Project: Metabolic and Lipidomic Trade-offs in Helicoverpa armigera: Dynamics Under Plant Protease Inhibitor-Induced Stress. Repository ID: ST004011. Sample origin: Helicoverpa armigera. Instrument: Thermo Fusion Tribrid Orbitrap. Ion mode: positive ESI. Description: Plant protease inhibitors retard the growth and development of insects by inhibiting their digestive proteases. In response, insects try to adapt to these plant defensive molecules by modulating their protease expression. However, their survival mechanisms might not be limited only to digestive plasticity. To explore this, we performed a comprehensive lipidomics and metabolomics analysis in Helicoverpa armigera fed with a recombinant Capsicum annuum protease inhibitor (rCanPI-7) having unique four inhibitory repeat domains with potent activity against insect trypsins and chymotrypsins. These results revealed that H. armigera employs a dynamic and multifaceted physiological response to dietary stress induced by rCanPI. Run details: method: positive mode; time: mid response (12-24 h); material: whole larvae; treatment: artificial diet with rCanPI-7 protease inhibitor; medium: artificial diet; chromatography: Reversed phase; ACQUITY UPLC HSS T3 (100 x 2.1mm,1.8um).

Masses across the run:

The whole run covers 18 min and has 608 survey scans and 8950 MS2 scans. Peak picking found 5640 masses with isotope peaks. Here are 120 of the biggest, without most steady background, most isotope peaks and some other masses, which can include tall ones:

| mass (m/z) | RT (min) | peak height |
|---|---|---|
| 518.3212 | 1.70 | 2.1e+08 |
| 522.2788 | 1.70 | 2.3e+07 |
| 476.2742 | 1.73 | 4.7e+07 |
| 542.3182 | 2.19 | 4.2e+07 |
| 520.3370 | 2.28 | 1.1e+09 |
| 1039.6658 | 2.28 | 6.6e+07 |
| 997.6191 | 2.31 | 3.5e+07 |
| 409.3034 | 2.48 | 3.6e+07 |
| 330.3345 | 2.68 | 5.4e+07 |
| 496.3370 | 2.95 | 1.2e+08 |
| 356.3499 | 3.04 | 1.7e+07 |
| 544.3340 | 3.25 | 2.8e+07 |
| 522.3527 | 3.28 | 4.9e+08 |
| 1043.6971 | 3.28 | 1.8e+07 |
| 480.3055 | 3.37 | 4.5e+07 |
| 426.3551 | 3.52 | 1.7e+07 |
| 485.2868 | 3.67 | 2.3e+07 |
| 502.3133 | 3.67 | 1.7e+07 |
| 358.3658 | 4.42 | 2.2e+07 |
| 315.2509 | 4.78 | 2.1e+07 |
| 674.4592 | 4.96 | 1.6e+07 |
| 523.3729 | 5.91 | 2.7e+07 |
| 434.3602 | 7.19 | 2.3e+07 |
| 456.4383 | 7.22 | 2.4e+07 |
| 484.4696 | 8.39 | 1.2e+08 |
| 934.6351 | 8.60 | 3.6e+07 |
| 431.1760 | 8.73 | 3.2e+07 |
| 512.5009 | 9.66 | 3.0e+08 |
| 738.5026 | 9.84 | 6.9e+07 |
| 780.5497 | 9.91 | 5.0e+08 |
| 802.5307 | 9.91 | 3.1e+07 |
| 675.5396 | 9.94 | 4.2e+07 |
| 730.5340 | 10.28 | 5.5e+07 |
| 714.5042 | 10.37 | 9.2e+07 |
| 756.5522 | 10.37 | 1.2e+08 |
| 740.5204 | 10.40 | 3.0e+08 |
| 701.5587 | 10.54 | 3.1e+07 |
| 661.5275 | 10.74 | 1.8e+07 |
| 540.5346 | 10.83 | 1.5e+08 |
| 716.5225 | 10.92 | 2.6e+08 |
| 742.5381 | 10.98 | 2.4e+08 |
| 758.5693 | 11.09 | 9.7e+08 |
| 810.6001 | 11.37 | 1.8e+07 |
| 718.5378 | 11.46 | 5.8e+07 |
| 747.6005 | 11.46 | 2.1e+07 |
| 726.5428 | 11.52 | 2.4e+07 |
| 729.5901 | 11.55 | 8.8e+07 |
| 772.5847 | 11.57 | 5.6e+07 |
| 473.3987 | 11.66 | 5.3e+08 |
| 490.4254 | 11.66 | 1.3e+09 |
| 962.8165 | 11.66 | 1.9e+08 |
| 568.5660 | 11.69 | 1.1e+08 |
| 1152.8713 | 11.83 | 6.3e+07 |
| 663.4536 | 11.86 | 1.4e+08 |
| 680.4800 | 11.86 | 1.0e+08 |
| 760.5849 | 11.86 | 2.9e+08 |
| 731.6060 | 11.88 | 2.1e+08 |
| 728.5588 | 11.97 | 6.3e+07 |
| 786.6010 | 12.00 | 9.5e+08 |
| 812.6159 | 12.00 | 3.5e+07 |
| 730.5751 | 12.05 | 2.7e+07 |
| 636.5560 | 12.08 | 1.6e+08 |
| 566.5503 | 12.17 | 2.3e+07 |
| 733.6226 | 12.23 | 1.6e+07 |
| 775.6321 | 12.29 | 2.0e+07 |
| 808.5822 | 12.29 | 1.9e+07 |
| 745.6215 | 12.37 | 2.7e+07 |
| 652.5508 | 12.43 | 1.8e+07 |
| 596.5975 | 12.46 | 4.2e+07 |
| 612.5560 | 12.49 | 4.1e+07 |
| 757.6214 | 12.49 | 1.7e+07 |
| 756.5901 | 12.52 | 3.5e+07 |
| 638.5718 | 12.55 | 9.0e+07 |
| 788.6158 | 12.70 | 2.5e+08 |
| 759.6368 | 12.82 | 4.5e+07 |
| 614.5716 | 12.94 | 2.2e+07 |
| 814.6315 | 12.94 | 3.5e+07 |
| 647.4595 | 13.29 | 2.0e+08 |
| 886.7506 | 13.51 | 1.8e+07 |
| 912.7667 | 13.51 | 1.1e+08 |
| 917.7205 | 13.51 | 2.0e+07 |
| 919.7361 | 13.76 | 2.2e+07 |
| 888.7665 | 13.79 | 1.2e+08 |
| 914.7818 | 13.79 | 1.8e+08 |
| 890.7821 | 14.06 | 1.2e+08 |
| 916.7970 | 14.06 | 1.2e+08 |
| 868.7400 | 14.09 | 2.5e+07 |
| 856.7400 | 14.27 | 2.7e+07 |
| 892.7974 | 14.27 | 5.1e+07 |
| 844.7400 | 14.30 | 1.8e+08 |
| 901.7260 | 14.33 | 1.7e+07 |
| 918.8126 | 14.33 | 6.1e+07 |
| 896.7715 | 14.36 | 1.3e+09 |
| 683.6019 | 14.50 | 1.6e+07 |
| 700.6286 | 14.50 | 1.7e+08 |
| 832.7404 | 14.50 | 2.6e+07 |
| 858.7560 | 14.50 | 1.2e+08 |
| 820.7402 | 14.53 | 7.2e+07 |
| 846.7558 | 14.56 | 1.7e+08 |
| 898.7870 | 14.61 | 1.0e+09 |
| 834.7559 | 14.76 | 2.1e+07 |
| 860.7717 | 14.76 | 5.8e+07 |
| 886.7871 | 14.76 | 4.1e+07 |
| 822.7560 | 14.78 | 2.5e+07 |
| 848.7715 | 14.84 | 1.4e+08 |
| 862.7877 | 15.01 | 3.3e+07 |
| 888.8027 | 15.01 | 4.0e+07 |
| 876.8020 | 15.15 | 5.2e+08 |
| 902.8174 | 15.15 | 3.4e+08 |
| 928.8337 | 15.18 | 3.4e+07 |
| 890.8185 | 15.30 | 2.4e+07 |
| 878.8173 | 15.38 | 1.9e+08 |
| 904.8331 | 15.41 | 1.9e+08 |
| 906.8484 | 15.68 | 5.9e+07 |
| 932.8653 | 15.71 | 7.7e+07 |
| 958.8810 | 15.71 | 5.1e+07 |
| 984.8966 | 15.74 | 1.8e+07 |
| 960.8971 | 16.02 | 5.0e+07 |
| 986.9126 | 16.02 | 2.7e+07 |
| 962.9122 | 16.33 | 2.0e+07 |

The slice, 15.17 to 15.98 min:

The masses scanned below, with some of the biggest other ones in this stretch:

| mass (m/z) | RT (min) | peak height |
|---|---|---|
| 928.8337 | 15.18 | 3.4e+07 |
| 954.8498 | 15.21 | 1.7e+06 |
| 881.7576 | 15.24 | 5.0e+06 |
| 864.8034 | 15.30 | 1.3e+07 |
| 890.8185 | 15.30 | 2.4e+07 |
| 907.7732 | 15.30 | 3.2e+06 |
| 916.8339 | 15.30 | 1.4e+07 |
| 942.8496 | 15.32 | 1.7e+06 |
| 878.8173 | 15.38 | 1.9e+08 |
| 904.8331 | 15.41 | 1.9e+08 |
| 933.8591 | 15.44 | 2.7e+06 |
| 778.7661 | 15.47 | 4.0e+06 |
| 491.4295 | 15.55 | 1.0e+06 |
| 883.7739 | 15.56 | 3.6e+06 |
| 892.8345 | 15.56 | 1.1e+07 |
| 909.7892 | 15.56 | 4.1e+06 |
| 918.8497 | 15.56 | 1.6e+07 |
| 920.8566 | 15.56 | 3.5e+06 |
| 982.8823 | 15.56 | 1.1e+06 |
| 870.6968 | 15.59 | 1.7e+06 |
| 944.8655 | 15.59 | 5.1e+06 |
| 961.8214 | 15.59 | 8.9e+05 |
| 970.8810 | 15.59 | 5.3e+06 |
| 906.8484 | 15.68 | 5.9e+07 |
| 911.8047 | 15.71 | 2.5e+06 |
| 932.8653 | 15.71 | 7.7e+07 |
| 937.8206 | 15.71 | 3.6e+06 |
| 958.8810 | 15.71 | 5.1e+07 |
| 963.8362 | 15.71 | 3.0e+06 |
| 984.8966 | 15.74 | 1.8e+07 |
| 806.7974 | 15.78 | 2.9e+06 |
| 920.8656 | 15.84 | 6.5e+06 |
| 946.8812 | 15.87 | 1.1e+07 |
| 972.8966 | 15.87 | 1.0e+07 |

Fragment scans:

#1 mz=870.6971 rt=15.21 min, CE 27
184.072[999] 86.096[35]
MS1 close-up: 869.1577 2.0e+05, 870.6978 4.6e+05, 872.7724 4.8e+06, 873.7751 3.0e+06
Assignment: Ion C50H97NO8P+, likely [M+H]+ of C50H96NO8P; structure open. Likely class: Glycerophospholipids.
Fragment ions: 184.072 C5H15NO4P+

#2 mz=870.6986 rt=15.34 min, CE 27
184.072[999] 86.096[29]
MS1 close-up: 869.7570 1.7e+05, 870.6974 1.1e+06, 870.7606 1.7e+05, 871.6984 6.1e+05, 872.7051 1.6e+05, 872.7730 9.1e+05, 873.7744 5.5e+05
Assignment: Ion C50H97NO8P+, likely [M+H]+ of C50H96NO8P; structure open. Likely class: Glycerophospholipids.
Fragment ions: 184.072 C5H15NO4P+

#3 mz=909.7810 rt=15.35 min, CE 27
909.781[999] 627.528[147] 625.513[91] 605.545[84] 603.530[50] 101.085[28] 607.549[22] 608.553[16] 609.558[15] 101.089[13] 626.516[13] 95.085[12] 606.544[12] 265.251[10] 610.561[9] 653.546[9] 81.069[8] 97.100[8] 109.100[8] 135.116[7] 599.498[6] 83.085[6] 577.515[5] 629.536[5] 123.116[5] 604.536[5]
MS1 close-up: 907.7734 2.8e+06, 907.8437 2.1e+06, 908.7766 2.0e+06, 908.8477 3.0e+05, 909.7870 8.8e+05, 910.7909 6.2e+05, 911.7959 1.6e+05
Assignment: Ion C57H106NaO6+, likely [M+Na]+ of C57H106O6; structure open. Likely class: Glycerolipids.
Fragment ions: 81.069 C6H9+; 95.085 C7H11+; 97.100 C7H13+; 109.100 C8H13+; 135.116 C10H15+; 625.513 C39H70NaO4+; 653.546 C41H74NaO4+; 909.781 precursor

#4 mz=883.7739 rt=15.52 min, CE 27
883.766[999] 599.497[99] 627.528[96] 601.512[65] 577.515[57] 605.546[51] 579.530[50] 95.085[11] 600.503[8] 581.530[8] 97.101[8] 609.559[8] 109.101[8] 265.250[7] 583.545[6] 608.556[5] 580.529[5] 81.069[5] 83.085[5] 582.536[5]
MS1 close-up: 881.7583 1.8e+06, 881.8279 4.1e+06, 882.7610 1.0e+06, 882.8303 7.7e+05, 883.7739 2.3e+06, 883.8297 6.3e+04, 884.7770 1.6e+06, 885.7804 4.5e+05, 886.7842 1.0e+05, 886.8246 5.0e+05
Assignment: Ion C55H104NaO6+, likely [M+Na]+ of C55H104O6; structure open. Likely class: Glycerolipids.
Fragment ions: 81.069 C6H9+; 83.085 C6H11+; 95.085 C7H11+; 97.101 C7H13+; 109.101 C8H13+; 581.530 C38H70NaO2+; 599.497 C37H68NaO4+; 609.559 C40H74NaO2+; 627.528 C39H72NaO4+; 883.766 precursor

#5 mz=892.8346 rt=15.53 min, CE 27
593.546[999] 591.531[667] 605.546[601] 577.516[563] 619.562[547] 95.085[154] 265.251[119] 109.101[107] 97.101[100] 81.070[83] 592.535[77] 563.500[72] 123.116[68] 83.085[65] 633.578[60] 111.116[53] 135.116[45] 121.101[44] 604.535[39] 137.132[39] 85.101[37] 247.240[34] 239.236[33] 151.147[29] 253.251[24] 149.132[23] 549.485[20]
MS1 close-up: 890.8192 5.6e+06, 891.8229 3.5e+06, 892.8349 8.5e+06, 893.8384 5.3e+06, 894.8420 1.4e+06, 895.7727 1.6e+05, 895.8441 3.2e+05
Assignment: Ion C56H110NO6+, likely [M+NH4]+ of C56H106O6; structure open. Likely class: Glycerolipids.
Fragment ions: 81.070 C6H9+; 83.085 C6H11+; 95.085 C7H11+; 97.101 C7H13+; 109.101 C8H13+; 111.116 C8H15+; 121.101 C9H13+; 123.116 C9H15+; 135.116 C10H15+; 265.251 C18H33O+; 563.500 C36H67O4+; 577.516 C37H69O4+; 591.531 C38H71O4+; 593.546 C38H73O4+; 605.546 C39H73O4+; 619.562 C40H75O4+; 633.578 C41H77O4+

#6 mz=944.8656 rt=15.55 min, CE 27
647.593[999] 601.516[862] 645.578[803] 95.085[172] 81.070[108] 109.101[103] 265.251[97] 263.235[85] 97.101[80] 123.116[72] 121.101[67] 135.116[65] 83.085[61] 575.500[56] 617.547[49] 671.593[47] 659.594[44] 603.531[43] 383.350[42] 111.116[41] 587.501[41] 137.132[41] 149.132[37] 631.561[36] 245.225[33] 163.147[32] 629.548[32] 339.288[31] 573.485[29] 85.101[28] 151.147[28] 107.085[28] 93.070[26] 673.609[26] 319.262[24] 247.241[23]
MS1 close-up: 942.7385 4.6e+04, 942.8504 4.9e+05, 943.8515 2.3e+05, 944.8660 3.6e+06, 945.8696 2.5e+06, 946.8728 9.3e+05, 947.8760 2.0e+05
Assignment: Ion C60H114NO6+, likely [M+NH4]+ of C60H110O6; structure open. Likely class: Glycerolipids.
Fragment ions: 81.070 C6H9+; 83.085 C6H11+; 95.085 C7H11+; 97.101 C7H13+; 109.101 C8H13+; 111.116 C8H15+; 121.101 C9H13+; 123.116 C9H15+; 135.116 C10H15+; 137.132 C10H17+; 263.235 C18H31O+; 265.251 C18H33O+; 383.350 C24H47O3+; 575.500 C37H67O4+; 587.501 C38H67O4+; 601.516 C39H69O4+; 603.531 C39H71O4+; 617.547 C40H73O4+; 645.578 C42H77O4+; 647.593 C42H79O4+; 659.594 C43H79O4+; 671.593 C44H79O4+

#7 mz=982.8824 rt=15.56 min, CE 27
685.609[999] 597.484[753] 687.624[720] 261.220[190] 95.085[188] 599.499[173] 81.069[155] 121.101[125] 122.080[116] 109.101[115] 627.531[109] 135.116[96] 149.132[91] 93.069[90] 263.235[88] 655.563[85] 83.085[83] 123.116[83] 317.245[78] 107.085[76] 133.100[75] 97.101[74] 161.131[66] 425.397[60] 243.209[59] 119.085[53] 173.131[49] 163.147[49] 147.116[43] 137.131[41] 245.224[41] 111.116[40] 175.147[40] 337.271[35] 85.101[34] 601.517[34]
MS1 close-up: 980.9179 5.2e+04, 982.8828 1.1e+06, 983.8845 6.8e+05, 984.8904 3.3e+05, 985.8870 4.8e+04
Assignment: Ion C63H116NO6+, likely [M+NH4]+ of C63H112O6; structure open. Likely class: Glycerolipids.
Fragment ions: 81.069 C6H9+; 83.085 C6H11+; 93.069 C7H9+; 95.085 C7H11+; 97.101 C7H13+; 107.085 C8H11+; 109.101 C8H13+; 119.085 C9H11+; 121.101 C9H13+; 123.116 C9H15+; 133.100 C10H13+; 135.116 C10H15+; 137.131 C10H17+; 147.116 C11H15+; 149.132 C11H17+; 161.131 C12H17+; 163.147 C12H19+; 173.131 C13H17+; 243.209 C18H27+; 245.224 C18H29+; 261.220 C18H29O+; 263.235 C18H31O+; 317.245 C21H33O2+; 425.397 C27H53O3+; 597.484 C39H65O4+; 599.499 C39H67O4+; 627.531 C41H71O4+; 655.563 C43H75O4+; 685.609 C45H81O4+; 687.624 C45H83O4+

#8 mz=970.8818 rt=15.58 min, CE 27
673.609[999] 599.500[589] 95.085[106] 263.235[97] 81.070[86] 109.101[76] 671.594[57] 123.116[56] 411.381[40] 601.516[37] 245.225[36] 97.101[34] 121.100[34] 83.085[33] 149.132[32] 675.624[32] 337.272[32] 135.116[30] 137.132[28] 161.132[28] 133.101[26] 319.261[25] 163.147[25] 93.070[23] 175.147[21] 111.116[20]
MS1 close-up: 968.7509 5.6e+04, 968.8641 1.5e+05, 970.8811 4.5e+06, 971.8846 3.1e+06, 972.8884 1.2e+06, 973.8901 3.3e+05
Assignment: Best ion formula, uncertain: C62H116NO6+.
Fragment ions: 81.070 C6H9+; 95.085 C7H11+; 109.101 C8H13+; 123.116 C9H15+; 263.235 C18H31O+; 599.500 C39H67O4+; 671.594 C44H79O4+; 673.609 C44H81O4+

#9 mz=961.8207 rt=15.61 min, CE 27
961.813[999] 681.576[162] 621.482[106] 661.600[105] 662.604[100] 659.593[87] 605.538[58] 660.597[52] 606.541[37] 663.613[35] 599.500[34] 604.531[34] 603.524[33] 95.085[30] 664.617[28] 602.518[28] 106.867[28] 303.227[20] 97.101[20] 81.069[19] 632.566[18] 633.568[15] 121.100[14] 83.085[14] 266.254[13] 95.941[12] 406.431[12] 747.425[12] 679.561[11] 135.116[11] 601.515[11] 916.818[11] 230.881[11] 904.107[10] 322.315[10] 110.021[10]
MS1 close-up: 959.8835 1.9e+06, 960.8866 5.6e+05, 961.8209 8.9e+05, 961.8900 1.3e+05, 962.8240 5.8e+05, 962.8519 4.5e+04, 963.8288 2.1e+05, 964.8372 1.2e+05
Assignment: Best ion formula, uncertain: C61H110NaO6+.
Fragment ions: 81.069 C6H9+; 83.085 C6H11+; 95.085 C7H11+; 97.101 C7H13+; 121.100 C9H13+; 135.116 C10H15+; 603.524 C37H72NaO4+; 605.538 C37H74NaO4+; 621.482 C39H66NaO4+; 661.600 C41H82NaO4+; 961.813 precursor

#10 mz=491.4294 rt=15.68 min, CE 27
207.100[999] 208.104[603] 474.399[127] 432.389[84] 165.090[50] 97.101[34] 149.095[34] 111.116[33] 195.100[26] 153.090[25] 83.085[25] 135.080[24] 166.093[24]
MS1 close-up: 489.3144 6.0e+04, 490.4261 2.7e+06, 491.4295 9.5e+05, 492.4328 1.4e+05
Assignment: [M+NH4]+ of C31H52O3; a weak lead is alpha-TOCHOPHERYL ACETATE, CC(=O)Oc1c(C)c(C)c2c(c1C)CCC(C)(CCCC(C)CCCC(C)CCCC(C)C)O2 or something close to it. Likely class: Prenol lipids. What was isolated is the M+1 isotope of that ion.

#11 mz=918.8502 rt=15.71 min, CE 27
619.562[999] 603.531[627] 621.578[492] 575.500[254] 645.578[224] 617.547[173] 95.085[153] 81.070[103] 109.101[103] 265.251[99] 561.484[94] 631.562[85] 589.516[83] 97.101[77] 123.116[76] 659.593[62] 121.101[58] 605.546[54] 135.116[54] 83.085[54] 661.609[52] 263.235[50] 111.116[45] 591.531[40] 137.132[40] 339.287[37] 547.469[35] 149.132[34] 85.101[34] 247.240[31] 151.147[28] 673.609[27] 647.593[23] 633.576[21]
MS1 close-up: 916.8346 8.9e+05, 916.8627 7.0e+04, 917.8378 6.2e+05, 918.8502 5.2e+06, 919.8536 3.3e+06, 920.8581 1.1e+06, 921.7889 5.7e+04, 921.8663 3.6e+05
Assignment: Best ion formula, uncertain: C58H112NO6+.
Fragment ions: 81.070 C6H9+; 83.085 C6H11+; 95.085 C7H11+; 97.101 C7H13+; 109.101 C8H13+; 111.116 C8H15+; 121.101 C9H13+; 123.116 C9H15+; 135.116 C10H15+; 263.235 C18H31O+; 265.251 C18H33O+; 561.484 C36H65O4+; 575.500 C37H67O4+; 589.516 C38H69O4+; 591.531 C38H71O4+; 603.531 C39H71O4+; 605.546 C39H73O4+; 617.547 C40H73O4+; 619.562 C40H75O4+; 621.578 C40H77O4+; 631.562 C41H75O4+; 645.578 C42H77O4+; 659.593 C43H79O4+; 661.609 C43H81O4+

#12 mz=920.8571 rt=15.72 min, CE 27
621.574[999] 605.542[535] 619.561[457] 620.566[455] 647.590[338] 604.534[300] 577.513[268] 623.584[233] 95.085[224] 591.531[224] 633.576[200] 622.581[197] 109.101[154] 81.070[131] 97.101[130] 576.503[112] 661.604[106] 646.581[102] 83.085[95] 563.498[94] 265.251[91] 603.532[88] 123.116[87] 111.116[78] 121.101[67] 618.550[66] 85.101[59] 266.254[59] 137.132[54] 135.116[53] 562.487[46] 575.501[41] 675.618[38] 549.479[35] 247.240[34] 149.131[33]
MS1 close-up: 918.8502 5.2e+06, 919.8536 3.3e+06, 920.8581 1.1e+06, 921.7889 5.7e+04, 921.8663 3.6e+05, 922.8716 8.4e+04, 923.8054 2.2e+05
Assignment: Ion formula C58H112NO6+; adduct and structure open. Likely class: Glycerolipids. What was isolated is the M+2 isotope of that ion.

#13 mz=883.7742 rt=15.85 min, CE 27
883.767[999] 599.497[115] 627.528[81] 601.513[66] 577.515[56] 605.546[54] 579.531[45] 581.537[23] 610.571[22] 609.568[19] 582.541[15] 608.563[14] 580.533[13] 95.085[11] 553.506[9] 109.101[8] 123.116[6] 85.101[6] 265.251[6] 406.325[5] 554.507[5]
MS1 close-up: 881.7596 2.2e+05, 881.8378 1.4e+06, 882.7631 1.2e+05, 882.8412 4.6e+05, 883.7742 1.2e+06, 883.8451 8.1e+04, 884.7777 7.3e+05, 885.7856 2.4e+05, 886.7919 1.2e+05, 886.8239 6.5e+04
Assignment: Ion C55H104NaO6+, likely [M+Na]+ of C55H104O6; structure open. Likely class: Glycerolipids.
Fragment ions: 85.101 C6H13+; 95.085 C7H11+; 109.101 C8H13+; 123.116 C9H15+; 599.497 C37H68NaO4+; 627.528 C39H72NaO4+; 883.767 precursor

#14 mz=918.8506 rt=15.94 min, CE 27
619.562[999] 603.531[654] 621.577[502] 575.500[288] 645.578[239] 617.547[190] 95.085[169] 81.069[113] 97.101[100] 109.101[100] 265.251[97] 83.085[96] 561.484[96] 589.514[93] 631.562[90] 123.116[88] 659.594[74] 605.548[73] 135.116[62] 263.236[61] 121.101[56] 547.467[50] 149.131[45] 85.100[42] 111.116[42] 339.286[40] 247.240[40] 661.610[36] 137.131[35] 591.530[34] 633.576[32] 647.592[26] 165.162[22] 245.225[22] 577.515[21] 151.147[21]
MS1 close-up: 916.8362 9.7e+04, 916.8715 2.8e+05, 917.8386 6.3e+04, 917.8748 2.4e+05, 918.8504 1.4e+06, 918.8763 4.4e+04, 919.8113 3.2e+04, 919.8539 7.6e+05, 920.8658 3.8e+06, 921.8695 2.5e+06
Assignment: Best ion formula, uncertain: C58H112NO6+.
Fragment ions: 81.069 C6H9+; 83.085 C6H11+; 85.100 C6H13+; 95.085 C7H11+; 97.101 C7H13+; 109.101 C8H13+; 111.116 C8H15+; 121.101 C9H13+; 123.116 C9H15+; 135.116 C10H15+; 149.131 C11H17+; 263.236 C18H31O+; 265.251 C18H33O+; 339.286 C21H39O3+; 547.467 C35H63O4+; 561.484 C36H65O4+; 575.500 C37H67O4+; 589.514 C38H69O4+; 603.531 C39H71O4+; 605.548 C39H73O4+; 617.547 C40H73O4+; 619.562 C40H75O4+; 621.577 C40H77O4+; 631.562 C41H75O4+; 645.578 C42H77O4+; 659.594 C43H79O4+

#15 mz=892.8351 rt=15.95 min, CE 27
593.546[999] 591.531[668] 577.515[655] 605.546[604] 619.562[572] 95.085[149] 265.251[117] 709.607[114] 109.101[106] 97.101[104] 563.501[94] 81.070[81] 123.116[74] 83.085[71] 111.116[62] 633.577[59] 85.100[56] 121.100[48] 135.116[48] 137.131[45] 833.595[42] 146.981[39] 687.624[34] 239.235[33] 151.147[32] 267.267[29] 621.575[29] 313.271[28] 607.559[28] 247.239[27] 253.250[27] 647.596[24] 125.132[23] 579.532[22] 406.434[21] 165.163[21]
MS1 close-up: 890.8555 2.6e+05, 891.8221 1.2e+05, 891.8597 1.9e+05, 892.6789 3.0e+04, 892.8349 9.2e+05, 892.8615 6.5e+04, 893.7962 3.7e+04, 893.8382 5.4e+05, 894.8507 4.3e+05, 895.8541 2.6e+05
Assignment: Ion C56H110NO6+, likely [M+NH4]+ of C56H106O6; structure open. Likely class: Glycerolipids.
Fragment ions: 81.070 C6H9+; 83.085 C6H11+; 85.100 C6H13+; 95.085 C7H11+; 97.101 C7H13+; 109.101 C8H13+; 111.116 C8H15+; 121.100 C9H13+; 123.116 C9H15+; 135.116 C10H15+; 137.131 C10H17+; 265.251 C18H33O+; 563.501 C36H67O4+; 577.515 C37H69O4+; 591.531 C38H71O4+; 593.546 C38H73O4+; 605.546 C39H73O4+; 619.562 C40H75O4+; 633.577 C41H77O4+

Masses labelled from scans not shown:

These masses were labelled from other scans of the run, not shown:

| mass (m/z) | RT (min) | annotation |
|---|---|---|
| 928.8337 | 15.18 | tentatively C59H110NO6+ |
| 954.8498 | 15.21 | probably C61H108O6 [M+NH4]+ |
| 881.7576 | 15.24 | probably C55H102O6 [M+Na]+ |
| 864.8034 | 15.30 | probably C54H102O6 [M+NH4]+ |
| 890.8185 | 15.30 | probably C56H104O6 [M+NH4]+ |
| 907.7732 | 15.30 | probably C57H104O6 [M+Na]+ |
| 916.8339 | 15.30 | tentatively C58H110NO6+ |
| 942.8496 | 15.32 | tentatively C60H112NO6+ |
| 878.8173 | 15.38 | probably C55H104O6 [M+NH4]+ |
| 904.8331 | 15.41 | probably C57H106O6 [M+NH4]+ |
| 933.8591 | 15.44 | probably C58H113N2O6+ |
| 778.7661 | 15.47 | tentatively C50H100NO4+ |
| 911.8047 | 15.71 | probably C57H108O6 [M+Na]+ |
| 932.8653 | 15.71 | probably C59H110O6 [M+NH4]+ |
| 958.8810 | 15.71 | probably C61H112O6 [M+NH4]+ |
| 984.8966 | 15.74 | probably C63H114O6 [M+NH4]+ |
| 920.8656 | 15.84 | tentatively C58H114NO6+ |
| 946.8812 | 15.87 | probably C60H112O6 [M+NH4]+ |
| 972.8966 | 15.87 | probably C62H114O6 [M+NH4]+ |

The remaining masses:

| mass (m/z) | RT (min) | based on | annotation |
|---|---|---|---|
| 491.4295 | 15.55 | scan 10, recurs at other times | perhaps an isotope peak of C31H56NO3+ (perhaps background, or a peak's tail) |
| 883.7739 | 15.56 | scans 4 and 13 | probably C55H104O6 [M+Na]+ |
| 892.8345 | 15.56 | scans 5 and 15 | probably C56H106O6 [M+NH4]+ |
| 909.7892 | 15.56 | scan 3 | probably C57H106O6 [M+Na]+ |
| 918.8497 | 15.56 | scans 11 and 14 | tentatively C58H112NO6+ |
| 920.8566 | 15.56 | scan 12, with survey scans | probably an isotope peak of 918.8497 |
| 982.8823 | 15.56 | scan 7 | probably C63H112O6 [M+NH4]+ |
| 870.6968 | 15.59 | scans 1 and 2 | probably C50H96NO8P [M+H]+ |
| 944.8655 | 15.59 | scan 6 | probably C60H110O6 [M+NH4]+ |
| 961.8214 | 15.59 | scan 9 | tentatively C61H110NaO6+ |
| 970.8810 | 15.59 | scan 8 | tentatively C62H116NO6+ |
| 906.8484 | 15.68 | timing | probably [M+NH4]+ of the molecule that gives 911.8047 (C57H108O6) |
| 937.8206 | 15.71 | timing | probably [M+Na]+ of the molecule that gives 932.8653 (C59H110O6) |
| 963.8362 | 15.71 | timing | probably [M+Na]+ of the molecule that gives 958.8810 (C61H112O6) |
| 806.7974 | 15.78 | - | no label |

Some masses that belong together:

- At 15.71 min, 2 masses probably come from one molecule, C59H110O6: 932.8653 [M+NH4]+ and 937.8206 [M+Na]+.
- At 15.71 min, 2 masses probably come from one molecule, C61H112O6: 958.8810 [M+NH4]+ and 963.8362 [M+Na]+.
- At 15.71 min, 2 masses probably come from one molecule, C57H108O6: 911.8047 [M+Na]+ and 906.8484 [M+NH4]+.